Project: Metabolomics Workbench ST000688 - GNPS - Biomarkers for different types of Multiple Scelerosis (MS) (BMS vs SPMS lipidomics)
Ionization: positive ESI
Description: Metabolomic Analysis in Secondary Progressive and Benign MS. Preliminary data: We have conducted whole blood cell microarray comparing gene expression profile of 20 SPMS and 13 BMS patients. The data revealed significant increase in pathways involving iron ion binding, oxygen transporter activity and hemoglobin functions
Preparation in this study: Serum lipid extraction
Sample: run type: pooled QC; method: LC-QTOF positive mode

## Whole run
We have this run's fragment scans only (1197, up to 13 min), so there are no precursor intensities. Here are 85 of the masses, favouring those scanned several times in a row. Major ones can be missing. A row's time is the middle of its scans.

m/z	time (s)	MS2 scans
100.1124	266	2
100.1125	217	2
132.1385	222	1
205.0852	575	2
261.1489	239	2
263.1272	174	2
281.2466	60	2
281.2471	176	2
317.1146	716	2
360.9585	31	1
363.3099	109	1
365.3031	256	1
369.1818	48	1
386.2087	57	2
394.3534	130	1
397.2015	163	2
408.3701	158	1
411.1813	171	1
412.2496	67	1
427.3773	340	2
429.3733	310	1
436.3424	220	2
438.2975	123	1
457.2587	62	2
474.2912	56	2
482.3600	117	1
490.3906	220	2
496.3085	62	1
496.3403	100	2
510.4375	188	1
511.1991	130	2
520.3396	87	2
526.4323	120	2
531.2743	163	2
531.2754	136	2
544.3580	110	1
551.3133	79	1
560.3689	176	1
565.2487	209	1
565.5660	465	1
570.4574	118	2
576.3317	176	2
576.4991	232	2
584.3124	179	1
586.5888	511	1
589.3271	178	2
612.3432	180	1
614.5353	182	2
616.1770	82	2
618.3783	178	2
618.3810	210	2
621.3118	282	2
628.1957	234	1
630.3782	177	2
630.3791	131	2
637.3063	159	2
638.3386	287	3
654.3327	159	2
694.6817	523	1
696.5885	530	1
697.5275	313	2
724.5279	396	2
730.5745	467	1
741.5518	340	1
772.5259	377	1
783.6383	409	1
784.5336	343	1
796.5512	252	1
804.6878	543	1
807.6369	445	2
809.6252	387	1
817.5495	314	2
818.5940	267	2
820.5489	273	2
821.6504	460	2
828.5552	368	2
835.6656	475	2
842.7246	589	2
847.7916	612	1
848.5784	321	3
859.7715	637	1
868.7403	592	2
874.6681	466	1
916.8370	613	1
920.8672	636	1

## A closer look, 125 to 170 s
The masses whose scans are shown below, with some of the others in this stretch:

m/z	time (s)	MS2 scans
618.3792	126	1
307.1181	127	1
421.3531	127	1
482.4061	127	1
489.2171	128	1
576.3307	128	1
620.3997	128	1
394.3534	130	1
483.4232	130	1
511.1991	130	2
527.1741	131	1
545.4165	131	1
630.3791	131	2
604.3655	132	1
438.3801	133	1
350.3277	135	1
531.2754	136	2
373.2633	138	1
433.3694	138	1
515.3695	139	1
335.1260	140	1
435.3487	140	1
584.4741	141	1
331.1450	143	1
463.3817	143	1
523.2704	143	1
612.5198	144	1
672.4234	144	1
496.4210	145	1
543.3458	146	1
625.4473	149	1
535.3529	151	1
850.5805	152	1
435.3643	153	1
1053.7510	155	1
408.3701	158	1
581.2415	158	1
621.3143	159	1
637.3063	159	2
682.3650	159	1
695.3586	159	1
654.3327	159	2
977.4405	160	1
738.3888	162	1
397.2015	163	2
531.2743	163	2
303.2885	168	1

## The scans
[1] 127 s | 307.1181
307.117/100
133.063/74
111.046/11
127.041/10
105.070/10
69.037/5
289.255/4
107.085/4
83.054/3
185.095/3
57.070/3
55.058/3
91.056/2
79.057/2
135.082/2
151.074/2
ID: The ion is C16H19O6+. A better scan would help confirm this.

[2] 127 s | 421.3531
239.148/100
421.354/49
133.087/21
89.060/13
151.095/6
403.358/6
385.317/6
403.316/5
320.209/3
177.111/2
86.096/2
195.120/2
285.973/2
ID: Ion C23H49O6+, likely [M+H]+ of C23H48O6; structure open. Class: Organooxygen compounds.
Structure candidates for C23H48O6 [M+H]+, most likely first: 0.08 2-[2-[2-[2-(2-tridecoxyethoxy)ethoxy]ethoxy]ethoxy]ethanol, CCCCCCCCCCCCCOCCOCCOCCOCCOCCO; 0.04 CCCCCCCCCCCC(C)OCCOCCOCCOCCOCCO (in silico); 0.88 not listed
Peak formulas, by exact mass: 239.148 C10H23O6+ (C13H26 lost); 421.354 C23H49O6+ precursor

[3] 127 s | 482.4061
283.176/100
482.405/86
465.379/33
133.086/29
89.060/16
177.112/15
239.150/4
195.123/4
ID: Ion C25H56NO7+, likely [M+NH4]+ of C25H52O7; structure open. Class: Organooxygen compounds.
Structure candidates for C25H52O7 [M+NH4]+, most likely first: 0.22 CCCCCCCCCCCCCOCCOCCOCCOCCOCCOCCO; 0.10 CCCCCCCCCCCC(C)OCCOCCOCCOCCOCCOCCO (in silico); 0.68 not listed
Peak formulas, by exact mass: 239.150 C10H23O6+; 283.176 C12H27O7+ (C13H29N lost); 465.379 C25H53O7+ (NH3 lost); 482.405 C25H56NO7+ precursor

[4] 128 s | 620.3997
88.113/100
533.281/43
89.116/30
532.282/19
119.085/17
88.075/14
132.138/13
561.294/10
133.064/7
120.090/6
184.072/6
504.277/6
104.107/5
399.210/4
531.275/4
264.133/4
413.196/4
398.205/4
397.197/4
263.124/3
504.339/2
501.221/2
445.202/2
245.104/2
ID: Fragments with one fitting formula: 132.138 C7H18NO+, 119.085 C9H11+, 88.113 C5H14N+, 88.075 C4H10NO+.

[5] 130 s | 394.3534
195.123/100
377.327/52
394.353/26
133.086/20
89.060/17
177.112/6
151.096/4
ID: Ion C21H48NO5+, likely [M+NH4]+ of C21H44O5; structure open. Class: Organooxygen compounds.
Structure candidates for C21H44O5 [M+NH4]+, most likely first: 0.26 2-[2-[2-(2-tridecoxyethoxy)ethoxy]ethoxy]ethanol, CCCCCCCCCCCCCOCCOCCOCCOCCO; 0.03 2-[2-[2-[2-(11-methyldodecoxy)ethoxy]ethoxy]ethoxy]ethanol, CC(C)CCCCCCCCCCOCCOCCOCCOCCO; 0.71 not listed
Peak formulas, by exact mass: 195.123 C8H19O5+ (C13H29N lost); 377.327 C21H45O5+ (NH3 lost); 394.353 C21H48NO5+ precursor

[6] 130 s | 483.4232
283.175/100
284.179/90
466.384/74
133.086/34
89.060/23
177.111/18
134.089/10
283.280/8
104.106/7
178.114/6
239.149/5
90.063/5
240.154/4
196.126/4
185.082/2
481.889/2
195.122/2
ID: Fragments with one fitting formula: 104.106 C5H14NO+, 89.060 C4H9O2+. Commonly read as 89.060 (polyethylene glycol unit), though other structures fit.

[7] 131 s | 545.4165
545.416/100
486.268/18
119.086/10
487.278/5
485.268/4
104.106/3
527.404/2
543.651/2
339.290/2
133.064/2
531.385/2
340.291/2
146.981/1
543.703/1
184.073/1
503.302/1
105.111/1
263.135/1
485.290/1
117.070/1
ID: Precursor loses H2O to 527.404. Fragments with one fitting formula: 119.086 C9H11+, 104.106 C5H14NO+. Commonly read as 104.106 (choline), though other structures fit.

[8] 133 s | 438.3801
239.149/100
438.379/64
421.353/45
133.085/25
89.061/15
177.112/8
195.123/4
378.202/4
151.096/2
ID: Ion C23H52NO6+, likely [M+NH4]+ of C23H48O6; structure open.
Structure candidates for C23H48O6 [M+NH4]+, most likely first: 0.20 2-[2-[2-[2-(2-tridecoxyethoxy)ethoxy]ethoxy]ethoxy]ethanol, CCCCCCCCCCCCCOCCOCCOCCOCCOCCO; 0.08 CCCCCCCCCCCC(C)OCCOCCOCCOCCOCCO (in silico); 0.03 CC(C)CC(C)CCCC(C)CCOCCOCCOCCOCCOCCO; 0.69 not listed
Peak formulas, by exact mass: 239.149 C10H23O6+ (C13H29N lost); 421.353 C23H49O6+ (NH3 lost); 438.379 C23H52NO6+ precursor

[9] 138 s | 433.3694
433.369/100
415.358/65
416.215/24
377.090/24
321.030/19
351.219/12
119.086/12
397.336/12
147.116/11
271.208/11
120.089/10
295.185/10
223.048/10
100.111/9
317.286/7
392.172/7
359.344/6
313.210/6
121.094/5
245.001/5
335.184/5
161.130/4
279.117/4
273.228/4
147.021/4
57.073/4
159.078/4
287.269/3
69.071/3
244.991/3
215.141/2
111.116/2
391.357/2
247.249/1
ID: Ion formula probably C28H49O3+.

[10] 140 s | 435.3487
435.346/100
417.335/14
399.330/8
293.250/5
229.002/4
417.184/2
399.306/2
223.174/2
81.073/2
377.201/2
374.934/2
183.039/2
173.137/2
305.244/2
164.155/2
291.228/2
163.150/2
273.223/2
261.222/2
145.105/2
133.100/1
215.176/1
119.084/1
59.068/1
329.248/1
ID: Ion formula probably C27H47O4+.

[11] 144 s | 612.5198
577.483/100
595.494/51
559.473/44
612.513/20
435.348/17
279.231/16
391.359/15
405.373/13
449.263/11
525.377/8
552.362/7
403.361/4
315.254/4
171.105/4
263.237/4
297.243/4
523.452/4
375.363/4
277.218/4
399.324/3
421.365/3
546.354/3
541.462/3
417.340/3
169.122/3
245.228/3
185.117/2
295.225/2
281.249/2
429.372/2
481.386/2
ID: Ion C36H70NO6+, likely [M+NH4]+ of C36H66O6; structure open.
Peak formulas, by exact mass: 263.237 C18H31O+; 279.231 C18H31O2+; 315.254 C18H35O4+; 391.359 C26H47O2+; 405.373 C27H49O2+; 559.473 C36H63O4+ (2 H2O + NH3 lost); 577.483 C36H65O5+ (H2O + NH3 lost); 595.494 C36H67O6+ (NH3 lost); 612.513 C36H70NO6+ precursor

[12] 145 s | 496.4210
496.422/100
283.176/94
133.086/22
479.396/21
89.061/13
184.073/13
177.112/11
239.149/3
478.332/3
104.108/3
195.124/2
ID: Ion C26H58NO7+, likely [M+NH4]+ of C26H54O7; structure open. Class: Organooxygen compounds.
Peak formulas, by exact mass: 283.176 C12H27O7+; 479.396 C26H55O7+ (NH3 lost); 496.422 C26H58NO7+ precursor

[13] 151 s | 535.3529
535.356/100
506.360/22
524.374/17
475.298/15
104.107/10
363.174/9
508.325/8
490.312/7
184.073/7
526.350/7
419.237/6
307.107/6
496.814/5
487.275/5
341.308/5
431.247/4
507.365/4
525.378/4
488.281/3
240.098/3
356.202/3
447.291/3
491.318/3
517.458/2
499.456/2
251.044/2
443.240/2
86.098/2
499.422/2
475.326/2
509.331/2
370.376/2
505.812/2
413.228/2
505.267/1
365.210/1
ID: Fragments with one fitting formula: 104.107 C5H14NO+. Commonly read as 104.107 (choline), though other structures fit.

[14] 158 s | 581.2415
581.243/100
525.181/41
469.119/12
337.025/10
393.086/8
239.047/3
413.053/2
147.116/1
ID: Tentative formulas, best first: C23H42NaO15+ 0.13.

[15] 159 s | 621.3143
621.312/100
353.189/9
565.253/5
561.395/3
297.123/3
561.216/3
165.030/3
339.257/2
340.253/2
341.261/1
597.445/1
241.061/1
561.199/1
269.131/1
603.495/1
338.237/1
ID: Ion formula probably C33H51O7P2+.
Structure candidates for C33H50O7P2 [M+H]+, most likely first: 0.14 CC(C)(C)c1ccc(OP2(=O)OCC3(CO2)COP(=O)(c2ccc(C(C)(C)C)cc2C(C)(C)C)OC3)c(C(C)(C)C)c1 (in silico); 0.86 not listed
Peak formulas, by exact mass: 165.030 C5H10O4P+; 241.061 C11H14O4P+; 297.123 C15H22O4P+; 353.189 C19H30O4P+; 621.312 C33H51O7P2+ precursor

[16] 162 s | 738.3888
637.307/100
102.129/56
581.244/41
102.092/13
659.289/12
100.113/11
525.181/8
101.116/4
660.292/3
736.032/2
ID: Fragments with one fitting formula: 102.129 C6H16N+, 102.092 C5H12NO+, 100.113 C6H14N+.

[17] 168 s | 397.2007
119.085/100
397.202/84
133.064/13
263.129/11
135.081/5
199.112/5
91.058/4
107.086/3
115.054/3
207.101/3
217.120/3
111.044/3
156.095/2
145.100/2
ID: The ion is C24H29O5+.
Structure candidates for C24H30O6 [M+H-H2O]+, most likely first: 0.21 Dimethyldibenzylidene sorbitol, Cc1ccc(C2OC3COC(c4ccc(C)c(C)c4)OC3C(C(O)CO)O2)cc1C; 0.07 Cc1ccc(C)c(C2OC3COC(c4cc(C)ccc4C)OC3C(C(O)CO)O2)c1; 0.72 not listed
Peak formulas, by exact mass: 119.085 C9H11+; 133.064 C9H9O+; 135.081 C9H11O+; 199.112 C14H15O+ (C10H14O4 lost); 263.129 C15H19O4+ (C9H10O lost); 397.202 C24H29O5+ precursor

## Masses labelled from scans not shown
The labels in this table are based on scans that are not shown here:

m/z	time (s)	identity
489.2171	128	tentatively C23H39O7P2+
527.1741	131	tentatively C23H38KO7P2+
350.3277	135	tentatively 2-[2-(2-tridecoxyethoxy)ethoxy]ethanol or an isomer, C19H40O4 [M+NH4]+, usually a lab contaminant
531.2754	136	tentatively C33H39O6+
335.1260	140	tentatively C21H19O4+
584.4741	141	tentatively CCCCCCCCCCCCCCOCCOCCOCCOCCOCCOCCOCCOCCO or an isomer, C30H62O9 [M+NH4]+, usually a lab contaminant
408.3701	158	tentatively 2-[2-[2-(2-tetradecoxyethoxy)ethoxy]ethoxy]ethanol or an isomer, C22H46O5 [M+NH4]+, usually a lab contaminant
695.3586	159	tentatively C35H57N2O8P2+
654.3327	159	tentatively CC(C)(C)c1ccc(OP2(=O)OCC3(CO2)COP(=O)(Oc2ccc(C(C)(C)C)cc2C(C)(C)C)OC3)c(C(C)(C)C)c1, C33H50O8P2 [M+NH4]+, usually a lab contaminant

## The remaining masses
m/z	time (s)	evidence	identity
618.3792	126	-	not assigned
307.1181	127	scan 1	probably C16H19O6+
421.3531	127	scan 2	probably C23H48O6 [M+H]+
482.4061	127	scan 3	probably C25H52O7 [M+NH4]+, in a PEG-type series, so probably a contaminant
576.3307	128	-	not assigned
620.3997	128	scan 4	not assigned
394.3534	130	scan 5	probably C21H44O5 [M+NH4]+, in a PEG-type series, so probably a contaminant
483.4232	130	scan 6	not assigned
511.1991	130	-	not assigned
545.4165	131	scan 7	not assigned
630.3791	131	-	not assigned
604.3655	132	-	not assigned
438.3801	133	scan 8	probably C23H48O6 [M+NH4]+, in a PEG-type series, so probably a contaminant
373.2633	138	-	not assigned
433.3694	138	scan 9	tentatively C28H49O3+
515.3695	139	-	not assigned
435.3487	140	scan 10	tentatively C27H47O4+
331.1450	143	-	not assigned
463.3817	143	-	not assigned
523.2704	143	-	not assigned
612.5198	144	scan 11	probably C36H66O6 [M+NH4]+
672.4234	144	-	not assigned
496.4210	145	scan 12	probably C26H54O7 [M+NH4]+, in a PEG-type series, so probably a contaminant
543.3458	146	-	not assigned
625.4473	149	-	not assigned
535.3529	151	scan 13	not assigned
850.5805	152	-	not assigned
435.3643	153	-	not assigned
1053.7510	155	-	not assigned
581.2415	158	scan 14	not assigned
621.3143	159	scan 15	tentatively C33H51O7P2+
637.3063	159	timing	probably [M+H]+ of the molecule that gives 654.3327 (C33H50O8P2), usually a lab contaminant
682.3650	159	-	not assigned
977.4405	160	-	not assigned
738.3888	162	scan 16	not assigned
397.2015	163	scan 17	C24H29O5+
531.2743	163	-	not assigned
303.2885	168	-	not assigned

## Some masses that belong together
- At 159 s, 2 masses probably come from one molecule, tentatively CC(C)(C)c1ccc(OP2(=O)OCC3(CO2)COP(=O)(Oc2ccc(C(C)(C)C)cc2C(C)(C)C)OC3)c(C(C)(C)C)c1 (C33H50O8P2), usually a lab contaminant: 654.3327 [M+NH4]+ and 637.3063 [M+H]+.